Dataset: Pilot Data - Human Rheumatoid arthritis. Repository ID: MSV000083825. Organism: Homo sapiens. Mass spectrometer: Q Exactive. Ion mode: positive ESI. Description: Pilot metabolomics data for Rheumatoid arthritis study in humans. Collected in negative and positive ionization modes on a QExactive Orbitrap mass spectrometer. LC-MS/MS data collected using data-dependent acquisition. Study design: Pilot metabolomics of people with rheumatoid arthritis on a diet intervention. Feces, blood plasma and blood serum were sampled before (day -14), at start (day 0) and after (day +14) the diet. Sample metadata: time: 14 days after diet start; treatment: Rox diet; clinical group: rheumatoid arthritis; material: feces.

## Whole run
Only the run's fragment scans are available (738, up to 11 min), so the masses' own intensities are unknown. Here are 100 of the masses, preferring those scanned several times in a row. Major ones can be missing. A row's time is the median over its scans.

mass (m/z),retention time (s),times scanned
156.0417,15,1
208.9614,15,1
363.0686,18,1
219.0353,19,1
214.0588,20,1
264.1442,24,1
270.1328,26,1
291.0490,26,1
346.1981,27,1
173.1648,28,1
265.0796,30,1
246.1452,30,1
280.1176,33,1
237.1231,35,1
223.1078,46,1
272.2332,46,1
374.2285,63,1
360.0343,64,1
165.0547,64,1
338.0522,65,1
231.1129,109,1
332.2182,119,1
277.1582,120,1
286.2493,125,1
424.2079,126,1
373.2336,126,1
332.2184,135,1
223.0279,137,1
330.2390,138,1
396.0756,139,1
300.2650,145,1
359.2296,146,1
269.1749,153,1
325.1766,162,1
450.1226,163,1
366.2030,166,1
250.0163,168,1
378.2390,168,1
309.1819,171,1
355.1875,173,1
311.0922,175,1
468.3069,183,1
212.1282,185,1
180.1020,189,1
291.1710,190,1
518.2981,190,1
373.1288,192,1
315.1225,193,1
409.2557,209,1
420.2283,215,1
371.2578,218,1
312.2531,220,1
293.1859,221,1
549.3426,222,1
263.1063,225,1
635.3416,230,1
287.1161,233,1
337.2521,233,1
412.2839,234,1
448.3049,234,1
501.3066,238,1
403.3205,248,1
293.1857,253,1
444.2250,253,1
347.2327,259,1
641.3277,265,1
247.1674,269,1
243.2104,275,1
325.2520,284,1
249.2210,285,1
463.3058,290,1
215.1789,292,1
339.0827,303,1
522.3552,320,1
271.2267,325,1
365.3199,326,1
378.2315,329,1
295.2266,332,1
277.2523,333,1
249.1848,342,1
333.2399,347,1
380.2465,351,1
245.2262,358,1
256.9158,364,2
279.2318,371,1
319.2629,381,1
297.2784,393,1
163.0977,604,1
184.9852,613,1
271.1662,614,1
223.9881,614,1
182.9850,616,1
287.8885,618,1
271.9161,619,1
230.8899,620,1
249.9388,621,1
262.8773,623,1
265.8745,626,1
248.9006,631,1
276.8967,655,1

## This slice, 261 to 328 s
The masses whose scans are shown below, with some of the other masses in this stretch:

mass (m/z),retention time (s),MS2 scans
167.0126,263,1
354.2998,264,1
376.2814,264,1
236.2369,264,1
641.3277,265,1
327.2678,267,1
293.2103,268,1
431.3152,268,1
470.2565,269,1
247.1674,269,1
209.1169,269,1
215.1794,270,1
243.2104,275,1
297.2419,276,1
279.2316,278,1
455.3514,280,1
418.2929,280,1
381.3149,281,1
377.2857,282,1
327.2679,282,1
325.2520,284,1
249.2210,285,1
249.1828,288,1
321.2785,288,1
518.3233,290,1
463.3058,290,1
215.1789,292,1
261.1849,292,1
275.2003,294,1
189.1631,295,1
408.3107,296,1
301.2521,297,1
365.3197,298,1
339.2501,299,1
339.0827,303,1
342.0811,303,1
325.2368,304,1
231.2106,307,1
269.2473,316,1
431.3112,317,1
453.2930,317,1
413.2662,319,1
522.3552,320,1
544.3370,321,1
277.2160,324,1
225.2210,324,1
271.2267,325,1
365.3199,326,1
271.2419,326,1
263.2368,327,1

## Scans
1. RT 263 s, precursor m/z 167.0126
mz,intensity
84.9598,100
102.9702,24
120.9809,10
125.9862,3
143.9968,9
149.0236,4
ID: Reads as inorganic or metal-containing ion. (p = 0.80)

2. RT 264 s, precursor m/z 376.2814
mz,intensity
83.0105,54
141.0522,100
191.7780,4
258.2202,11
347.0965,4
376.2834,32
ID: Likely formula C21H39NO3 ([M+Na]+, ion C21H39NNaO3+). Another ion of the same compound would help confirm this. (p = 0.84).
Fragment ions: 83.0105 = C2H4NaO2+; 141.0522 = C5H10NaO3+; 258.2202 = C16H29NNa+ (C5H10O3 lost); 376.2834 = precursor

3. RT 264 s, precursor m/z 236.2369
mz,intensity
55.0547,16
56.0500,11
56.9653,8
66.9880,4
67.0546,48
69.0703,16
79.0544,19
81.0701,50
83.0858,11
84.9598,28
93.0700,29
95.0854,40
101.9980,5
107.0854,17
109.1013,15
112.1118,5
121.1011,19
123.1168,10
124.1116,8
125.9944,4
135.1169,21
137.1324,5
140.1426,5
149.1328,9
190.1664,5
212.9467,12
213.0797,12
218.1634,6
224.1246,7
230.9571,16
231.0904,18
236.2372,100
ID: Likely formula C16H29N ([M+H]+, ion C16H30N+). (p = 0.78).
Ranked candidates for C16H29N [M+H]+: CCCCC=CC=CC=CCCCCCCN (in silico), p=0.12; none of these, p=0.88
Fragment ions: 55.0547 = C4H7+ (C12H23N lost); 56.0500 = C3H6N+ (C13H24 lost); 67.0546 = C5H7+ (C11H23N lost); 69.0703 = C5H9+ (C11H21N lost); 79.0544 = C6H7+ (C10H23N lost); 81.0701 = C6H9+ (C10H21N lost); 83.0858 = C6H11+ (C10H19N lost); 93.0700 = C7H9+ (C9H21N lost); 95.0854 = C7H11+ (C9H19N lost); 107.0854 = C8H11+ (C8H19N lost); 109.1013 = C8H13+ (C8H17N lost); 112.1118 = C7H14N+ (C9H16 lost); 121.1011 = C9H13+ (C7H17N lost); 123.1168 = C9H15+ (C7H15N lost); 124.1116 = C8H14N+ (C8H16 lost); 135.1169 = C10H15+ (C6H15N lost); 137.1324 = C10H17+ (C6H13N lost); 140.1426 = C9H18N+ (C7H12 lost); 149.1328 = C11H17+ (C5H13N lost); 236.2372 = precursor

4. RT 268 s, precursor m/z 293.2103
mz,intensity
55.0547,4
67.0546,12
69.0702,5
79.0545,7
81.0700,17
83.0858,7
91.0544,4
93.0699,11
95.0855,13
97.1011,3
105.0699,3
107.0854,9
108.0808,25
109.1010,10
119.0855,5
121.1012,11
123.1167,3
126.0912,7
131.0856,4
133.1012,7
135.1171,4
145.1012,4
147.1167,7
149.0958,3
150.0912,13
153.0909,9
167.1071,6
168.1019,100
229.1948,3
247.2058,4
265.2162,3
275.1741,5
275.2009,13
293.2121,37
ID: Ion formula C18H29O3+; adduct and structure open. Much of the strong signal is not assigned to this ion.

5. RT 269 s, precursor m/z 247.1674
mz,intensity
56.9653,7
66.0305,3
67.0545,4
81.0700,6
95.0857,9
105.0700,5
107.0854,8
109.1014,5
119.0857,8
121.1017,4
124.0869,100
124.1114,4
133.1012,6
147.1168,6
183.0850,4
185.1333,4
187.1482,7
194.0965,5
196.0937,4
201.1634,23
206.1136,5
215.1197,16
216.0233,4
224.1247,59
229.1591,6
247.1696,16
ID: Ion formula probably C12H19N6+. The call may need more than this one scan. (p = 0.57).
Fragment ions: 67.0545 = C5H7+ (C7H12N6 lost); 81.0700 = C6H9+ (C6H10N6 lost); 95.0857 = C7H11+ (C5H8N6 lost); 105.0700 = C8H9+ (C4H10N6 lost); 107.0854 = C8H11+ (C4H8N6 lost); 109.1014 = C8H13+ (C4H6N6 lost); 124.0869 = C6H10N3+ (C6H9N3 lost); 124.1114 = C8H14N+ (C4H5N5 lost)

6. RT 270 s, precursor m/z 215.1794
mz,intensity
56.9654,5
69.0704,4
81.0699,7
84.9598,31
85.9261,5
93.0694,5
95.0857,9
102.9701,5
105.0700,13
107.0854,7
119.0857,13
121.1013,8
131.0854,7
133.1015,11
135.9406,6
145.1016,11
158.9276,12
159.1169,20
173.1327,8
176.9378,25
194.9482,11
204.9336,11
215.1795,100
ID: Ion formula probably C16H23+. (p = 0.54).
Fragment ions: 69.0704 = C5H9+ (C11H14 lost); 81.0699 = C6H9+ (C10H14 lost); 93.0694 = C7H9+ (C9H14 lost); 95.0857 = C7H11+ (C9H12 lost); 105.0700 = C8H9+ (C8H14 lost); 107.0854 = C8H11+ (C8H12 lost); 119.0857 = C9H11+ (C7H12 lost); 121.1013 = C9H13+ (C7H10 lost); 131.0854 = C10H11+ (C6H12 lost); 133.1015 = C10H13+ (C6H10 lost); 145.1016 = C11H13+ (C5H10 lost); 159.1169 = C12H15+ (C4H8 lost); 173.1327 = C13H17+ (C3H6 lost); 215.1795 = precursor

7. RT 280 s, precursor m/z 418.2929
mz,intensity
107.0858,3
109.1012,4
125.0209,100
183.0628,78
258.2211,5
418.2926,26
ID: Ion formula C23H41NNaO4+; adduct and structure open. Another ion of the same compound would help confirm this. (p = 0.92).
Fragment ions: 109.1012 = C8H13+; 125.0209 = C4H6NaO3+; 183.0628 = C7H12NaO4+; 258.2211 = C18H28N+; 418.2926 = precursor

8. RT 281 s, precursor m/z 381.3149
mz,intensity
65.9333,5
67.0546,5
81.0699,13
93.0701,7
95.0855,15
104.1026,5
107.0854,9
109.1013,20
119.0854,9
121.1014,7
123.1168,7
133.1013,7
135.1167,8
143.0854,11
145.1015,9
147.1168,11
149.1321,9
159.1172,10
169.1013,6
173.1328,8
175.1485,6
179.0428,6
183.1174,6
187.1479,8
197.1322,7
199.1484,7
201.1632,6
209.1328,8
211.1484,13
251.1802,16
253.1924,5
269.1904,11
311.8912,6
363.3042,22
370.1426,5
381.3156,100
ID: Ion formula C27H41O+; adduct and structure open. (p = 1.00). Likely class: Steroids and steroid derivatives.
Ranked candidates for C27H44O3 [M+H-2H2O]+: Calcitriol, C=C1C(=CC=C2CCCC3(C)C2CCC3C(C)CCCC(C)(C)O)CC(O)CC1O, p=0.28; Tacalcitol, C=C1C(=CC=C2CCCC3(C)C2CCC3C(C)CCC(O)C(C)C)CC(O)CC1O, p=0.06; CC(C)CC=CC(C)C1CCC2C3C(O)C=C4CC(O)CCC4(CO)C3CCC12C, p=0.03; none of these, p=0.63
Fragment ions: 67.0546 = C5H7+; 81.0699 = C6H9+; 93.0701 = C7H9+; 95.0855 = C7H11+; 107.0854 = C8H11+; 109.1013 = C8H13+; 119.0854 = C9H11+; 121.1014 = C9H13+; 123.1168 = C9H15+; 133.1013 = C10H13+; 135.1167 = C10H15+; 143.0854 = C11H11+; 145.1015 = C11H13+; 147.1168 = C11H15+; 149.1321 = C11H17+; 159.1172 = C12H15+; 169.1013 = C13H13+; 173.1328 = C13H17+; 175.1485 = C13H19+; 183.1174 = C14H15+ (C13H26O lost); 187.1479 = C14H19+ (C13H22O lost); 197.1322 = C15H17+ (C12H24O lost); 199.1484 = C15H19+ (C12H22O lost); 201.1632 = C15H21+ (C12H20O lost); 209.1328 = C16H17+ (C11H24O lost); 211.1484 = C16H19+ (C11H22O lost); 251.1802 = C19H23+ (C8H18O lost); 269.1904 = C19H25O+ (C8H16 lost); 363.3042 = C27H39+ (H2O lost); 381.3156 = precursor

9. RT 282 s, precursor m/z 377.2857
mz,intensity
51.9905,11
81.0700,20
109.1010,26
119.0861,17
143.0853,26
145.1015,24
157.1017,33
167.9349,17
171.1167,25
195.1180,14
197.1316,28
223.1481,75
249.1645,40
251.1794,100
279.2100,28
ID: By mass alone: 171.1167 C13H15+, 157.1017 C12H13+, 145.1015 C11H13+, 143.0853 C11H11+, 109.1010 C8H13+, 81.0700 C6H9+.

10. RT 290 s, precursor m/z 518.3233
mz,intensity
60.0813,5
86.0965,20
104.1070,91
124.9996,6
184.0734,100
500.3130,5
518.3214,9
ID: Lipid: LPC 18:3 (C26H48NO7P, [M+H]+).
Fragment ions: 60.0813 = C3H10N+; 86.0965 = C5H12N+; 104.1070 = C5H14NO+; 124.9996 = C2H6O4P+; 184.0734 = C5H15NO4P+; 500.3130 = C26H47NO6P+ (H2O lost); 518.3214 = precursor

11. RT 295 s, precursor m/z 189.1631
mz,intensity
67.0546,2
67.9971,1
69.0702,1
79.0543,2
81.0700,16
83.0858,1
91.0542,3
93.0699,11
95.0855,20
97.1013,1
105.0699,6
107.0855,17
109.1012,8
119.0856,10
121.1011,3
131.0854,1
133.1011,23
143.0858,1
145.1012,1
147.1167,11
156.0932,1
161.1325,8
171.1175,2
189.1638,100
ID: Ion formula C14H21+; adduct and structure open. (p = 1.00).
Fragment ions: 67.0546 = C5H7+ (C9H14 lost); 69.0702 = C5H9+ (C9H12 lost); 79.0543 = C6H7+ (C8H14 lost); 81.0700 = C6H9+ (C8H12 lost); 91.0542 = C7H7+ (C7H14 lost); 93.0699 = C7H9+ (C7H12 lost); 95.0855 = C7H11+ (C7H10 lost); 105.0699 = C8H9+ (C6H12 lost); 107.0855 = C8H11+ (C6H10 lost); 109.1012 = C8H13+ (C6H8 lost); 119.0856 = C9H11+ (C5H10 lost); 121.1011 = C9H13+ (C5H8 lost); 131.0854 = C10H11+ (C4H10 lost); 133.1011 = C10H13+ (C4H8 lost); 145.1012 = C11H13+ (C3H8 lost); 147.1167 = C11H15+ (C3H6 lost); 161.1325 = C12H17+ (C2H4 lost); 189.1638 = precursor

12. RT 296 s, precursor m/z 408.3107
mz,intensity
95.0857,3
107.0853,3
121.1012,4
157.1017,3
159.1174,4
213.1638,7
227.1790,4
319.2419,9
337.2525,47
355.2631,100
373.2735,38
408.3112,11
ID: Ion formula C24H42NO4+; adduct and structure open. (p = 1.00). Likely class: Steroids and steroid derivatives.
Fragment ions: 159.1174 = C12H15+; 213.1638 = C16H21+; 319.2419 = C24H31+; 337.2525 = C24H33O+; 355.2631 = C24H35O2+ (2 H2O + NH3 lost); 373.2735 = C24H37O3+ (H2O + NH3 lost); 408.3112 = precursor

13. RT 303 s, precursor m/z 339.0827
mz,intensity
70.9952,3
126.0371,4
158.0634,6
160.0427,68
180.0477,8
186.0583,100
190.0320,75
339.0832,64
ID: C15H18N2O3S2, [M+H]+: Pyochelin Methyl Ester or an isomer (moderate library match). COC(=O)C1CSC(C2CSC(c3ccccc3O)=N2)N1C. Belongs to Carboxylic acids and derivatives.
Fragment ions: 70.9952 = C3H3S+; 126.0371 = C6H8NS+; 158.0634 = C7H12NOS+ (C8H7NO2S lost); 160.0427 = C6H10NO2S+ (C9H9NOS lost); 180.0477 = C9H10NOS+ (C6H9NO2S lost); 186.0583 = C8H12NO2S+ (C7H7NOS lost); 190.0320 = C10H8NOS+ (C5H11NO2S lost); 339.0832 = precursor

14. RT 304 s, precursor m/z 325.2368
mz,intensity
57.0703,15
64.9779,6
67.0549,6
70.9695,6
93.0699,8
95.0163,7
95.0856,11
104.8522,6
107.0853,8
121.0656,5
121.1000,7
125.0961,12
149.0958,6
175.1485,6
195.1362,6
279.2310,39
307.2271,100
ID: Likely formula C19H32O4 ([M+H]+, ion C19H33O4+). (p = 0.94).
Fragment ions: 57.0703 = C4H9+; 67.0549 = C5H7+; 93.0699 = C7H9+; 95.0856 = C7H11+; 107.0853 = C8H11+; 121.0656 = C8H9O+; 125.0961 = C8H13O+; 149.0958 = C10H13O+ (C9H20O3 lost); 175.1485 = C13H19+ (C6H14O4 lost); 279.2310 = C18H31O2+ (CH2O2 lost); 307.2271 = C19H31O3+ (H2O lost)

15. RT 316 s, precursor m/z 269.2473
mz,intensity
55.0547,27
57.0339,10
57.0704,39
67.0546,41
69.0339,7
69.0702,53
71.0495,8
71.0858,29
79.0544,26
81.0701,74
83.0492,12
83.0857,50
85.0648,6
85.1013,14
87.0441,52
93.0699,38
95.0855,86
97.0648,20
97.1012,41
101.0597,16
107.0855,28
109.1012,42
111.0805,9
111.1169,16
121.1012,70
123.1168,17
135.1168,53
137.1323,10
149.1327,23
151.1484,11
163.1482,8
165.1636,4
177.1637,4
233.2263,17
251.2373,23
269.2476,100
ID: Ion formula C17H33O2+; adduct and structure open. (p = 1.00).
Fragment ions: 55.0547 = C4H7+; 57.0339 = C3H5O+; 57.0704 = C4H9+; 67.0546 = C5H7+; 69.0339 = C4H5O+; 69.0702 = C5H9+; 71.0495 = C4H7O+ (C13H26O lost); 71.0858 = C5H11+ (C12H22O2 lost); 79.0544 = C6H7+; 81.0701 = C6H9+ (C11H24O2 lost); 83.0492 = C5H7O+ (C12H26O lost); 83.0857 = C6H11+ (C11H22O2 lost); 85.0648 = C5H9O+ (C12H24O lost); 85.1013 = C6H13+ (C11H20O2 lost); 87.0441 = C4H7O2+ (C13H26 lost); 93.0699 = C7H9+; 95.0855 = C7H11+ (C10H22O2 lost); 97.0648 = C6H9O+ (C11H24O lost); 97.1012 = C7H13+ (C10H20O2 lost); 101.0597 = C5H9O2+ (C12H24 lost); 107.0855 = C8H11+; 109.1012 = C8H13+ (C9H20O2 lost); 111.0805 = C7H11O+ (C10H22O lost); 111.1169 = C8H15+ (C9H18O2 lost); 121.1012 = C9H13+; 123.1168 = C9H15+ (C8H18O2 lost); 135.1168 = C10H15+; 137.1323 = C10H17+ (C7H16O2 lost); 151.1484 = C11H19+ (C6H14O2 lost); 165.1636 = C12H21+ (C5H12O2 lost); 233.2263 = C17H29+ (2 H2O lost); 251.2373 = C17H31O+ (H2O lost); 269.2476 = precursor

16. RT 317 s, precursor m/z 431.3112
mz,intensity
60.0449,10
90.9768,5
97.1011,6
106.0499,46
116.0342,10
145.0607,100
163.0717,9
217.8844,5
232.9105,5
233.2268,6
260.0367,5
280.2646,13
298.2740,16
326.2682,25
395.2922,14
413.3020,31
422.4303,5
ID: Likely formula C22H42N2O6 ([M+H]+, ion C22H43N2O6+). (p = 0.98). Likely class: Carboxylic acids and derivatives.
Fragment ions: 60.0449 = C2H6NO+; 97.1011 = C7H13+; 106.0499 = C3H8NO3+; 116.0342 = C4H6NO3+; 145.0607 = C5H9N2O3+; 163.0717 = C5H11N2O4+; 233.2268 = C17H29+ (C5H14N2O6 lost); 298.2740 = C18H36NO2+ (C4H7NO4 lost); 326.2682 = C19H36NO3+ (C3H7NO3 lost); 413.3020 = C22H41N2O5+ (H2O lost)

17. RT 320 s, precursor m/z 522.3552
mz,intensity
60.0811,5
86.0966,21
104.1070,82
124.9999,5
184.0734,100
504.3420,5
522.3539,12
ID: Level 3: LPC 18:1 | C26H52NO7P | [M+H]+.
Fragment ions: 60.0811 = C3H10N+; 86.0966 = C5H12N+; 104.1070 = C5H14NO+; 124.9999 = C2H6O4P+; 184.0734 = C5H15NO4P+; 522.3539 = precursor

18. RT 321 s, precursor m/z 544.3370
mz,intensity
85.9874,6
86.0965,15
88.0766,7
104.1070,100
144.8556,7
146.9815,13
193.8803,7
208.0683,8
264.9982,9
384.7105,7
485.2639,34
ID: Comes out with scan 17, and together they fit one molecule, C26H52NO7P, as [M+H]+ there and [M+Na]+ here. The ion is then C26H52NNaO7P+.
Fragment ions: 85.9874 = C2NO3+; 86.0965 = C5H12N+; 88.0766 = C4H10NO+; 104.1070 = C5H14NO+; 146.9815 = C2H5NaO4P+; 485.2639 = C23H43NaO7P+ (C3H9N lost)

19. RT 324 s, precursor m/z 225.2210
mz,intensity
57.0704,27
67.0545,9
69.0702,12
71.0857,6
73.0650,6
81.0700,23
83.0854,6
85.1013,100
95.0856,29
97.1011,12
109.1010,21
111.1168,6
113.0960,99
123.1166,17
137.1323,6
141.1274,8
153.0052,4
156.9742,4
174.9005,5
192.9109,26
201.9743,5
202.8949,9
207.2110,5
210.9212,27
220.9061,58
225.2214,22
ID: Ion formula C15H29O+; adduct and structure open. (p = 0.99).
Fragment ions: 57.0704 = C4H9+ (C11H20O lost); 67.0545 = C5H7+ (C10H22O lost); 69.0702 = C5H9+ (C10H20O lost); 71.0857 = C5H11+ (C10H18O lost); 73.0650 = C4H9O+ (C11H20 lost); 81.0700 = C6H9+ (C9H20O lost); 83.0854 = C6H11+ (C9H18O lost); 85.1013 = C6H13+ (C9H16O lost); 95.0856 = C7H11+ (C8H18O lost); 97.1011 = C7H13+ (C8H16O lost); 109.1010 = C8H13+ (C7H16O lost); 111.1168 = C8H15+ (C7H14O lost); 113.0960 = C7H13O+ (C8H16 lost); 123.1166 = C9H15+ (C6H14O lost); 137.1323 = C10H17+ (C5H12O lost); 141.1274 = C9H17O+ (C6H12 lost); 207.2110 = C15H27+ (H2O lost); 225.2214 = precursor

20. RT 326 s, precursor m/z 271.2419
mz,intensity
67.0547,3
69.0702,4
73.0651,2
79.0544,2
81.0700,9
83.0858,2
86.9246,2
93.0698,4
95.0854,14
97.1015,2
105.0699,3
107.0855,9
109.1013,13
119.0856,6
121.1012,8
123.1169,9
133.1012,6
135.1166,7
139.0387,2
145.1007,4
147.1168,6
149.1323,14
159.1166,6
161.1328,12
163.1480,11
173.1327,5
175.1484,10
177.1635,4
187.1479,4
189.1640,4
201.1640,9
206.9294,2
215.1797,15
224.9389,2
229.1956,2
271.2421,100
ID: Ion formula C20H31+; adduct and structure open. (p = 1.00).
Fragment ions: 67.0547 = C5H7+; 69.0702 = C5H9+; 79.0544 = C6H7+ (C14H24 lost); 81.0700 = C6H9+ (C14H22 lost); 83.0858 = C6H11+ (C14H20 lost); 93.0698 = C7H9+ (C13H22 lost); 95.0854 = C7H11+ (C13H20 lost); 97.1015 = C7H13+ (C13H18 lost); 105.0699 = C8H9+ (C12H22 lost); 107.0855 = C8H11+ (C12H20 lost); 109.1013 = C8H13+ (C12H18 lost); 119.0856 = C9H11+ (C11H20 lost); 121.1012 = C9H13+ (C11H18 lost); 123.1169 = C9H15+ (C11H16 lost); 133.1012 = C10H13+ (C10H18 lost); 135.1166 = C10H15+ (C10H16 lost); 145.1007 = C11H13+ (C9H18 lost); 147.1168 = C11H15+ (C9H16 lost); 149.1323 = C11H17+ (C9H14 lost); 159.1166 = C12H15+ (C8H16 lost); 161.1328 = C12H17+ (C8H14 lost); 163.1480 = C12H19+ (C8H12 lost); 173.1327 = C13H17+ (C7H14 lost); 175.1484 = C13H19+ (C7H12 lost); 177.1635 = C13H21+ (C7H10 lost); 187.1479 = C14H19+ (C6H12 lost); 189.1640 = C14H21+ (C6H10 lost); 201.1640 = C15H21+ (C5H10 lost); 215.1797 = C16H23+ (C4H8 lost); 229.1956 = C17H25+ (C3H6 lost); 271.2421 = precursor

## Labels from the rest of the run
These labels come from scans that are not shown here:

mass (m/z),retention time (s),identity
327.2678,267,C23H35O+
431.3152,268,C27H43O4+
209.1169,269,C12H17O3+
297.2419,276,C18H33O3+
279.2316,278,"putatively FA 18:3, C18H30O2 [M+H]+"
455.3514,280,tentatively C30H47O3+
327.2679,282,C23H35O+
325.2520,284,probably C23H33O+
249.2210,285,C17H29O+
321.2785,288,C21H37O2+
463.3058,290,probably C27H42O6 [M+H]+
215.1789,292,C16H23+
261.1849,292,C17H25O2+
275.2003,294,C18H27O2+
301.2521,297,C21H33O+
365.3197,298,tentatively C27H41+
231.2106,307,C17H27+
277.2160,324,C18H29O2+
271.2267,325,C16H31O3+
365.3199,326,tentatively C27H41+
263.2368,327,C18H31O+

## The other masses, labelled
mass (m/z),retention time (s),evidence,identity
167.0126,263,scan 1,probably an inorganic or metal-containing ion
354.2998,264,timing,probably [M+H]+ of the molecule that gives 376.2814 (C21H39NO3)
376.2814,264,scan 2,probably C21H39NO3 [M+Na]+
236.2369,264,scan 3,probably C16H29N [M+H]+
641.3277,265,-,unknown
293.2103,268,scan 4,probably C18H29O3+ (the spectrum may be mixed)
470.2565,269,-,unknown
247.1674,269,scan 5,tentatively C12H19N6+
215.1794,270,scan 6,tentatively C16H23+
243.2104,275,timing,probably [M+H-2H2O]+ of the molecule that gives 279.2316 (putatively FA 18:3)
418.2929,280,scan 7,probably C23H41NNaO4+
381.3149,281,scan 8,C27H41O+
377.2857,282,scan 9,unknown
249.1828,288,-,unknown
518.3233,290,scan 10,"LPC 18:3, C26H48NO7P [M+H]+"
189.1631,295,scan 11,C14H21+
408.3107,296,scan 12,C24H42NO4+
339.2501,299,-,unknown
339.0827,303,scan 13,"tentatively Pyochelin Methyl Ester or an isomer, C15H18N2O3S2 [M+H]+"
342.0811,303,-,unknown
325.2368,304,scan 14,probably C19H32O4 [M+H]+
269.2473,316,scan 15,C17H33O2+
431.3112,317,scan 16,probably C22H42N2O6 [M+H]+
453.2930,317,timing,probably [M+Na]+ of the molecule that gives 431.3112 (C22H42N2O6)
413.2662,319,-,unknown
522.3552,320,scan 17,"LPC 18:1, C26H52NO7P [M+H]+"
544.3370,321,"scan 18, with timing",probably [M+Na]+ of the molecule that gives 522.3552 (LPC 18:1)
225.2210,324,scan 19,C15H29O+
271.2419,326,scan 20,C20H31+

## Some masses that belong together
- At 264 s, 2 masses probably come from one molecule, C21H39NO3: 376.2814 [M+Na]+ and 354.2998 [M+H]+.
- At 278 s, 2 masses probably come from one molecule, putatively FA 18:3 (C18H30O2): 279.2316 [M+H]+ and 243.2104 [M+H-2H2O]+.
- At 317 s, 2 masses probably come from one molecule, C22H42N2O6: 431.3112 [M+H]+ and 453.2930 [M+Na]+.
- At 320 s, 2 masses probably come from one molecule, LPC 18:1 (C26H52NO7P): 522.3552 [M+H]+ and 544.3370 [M+Na]+.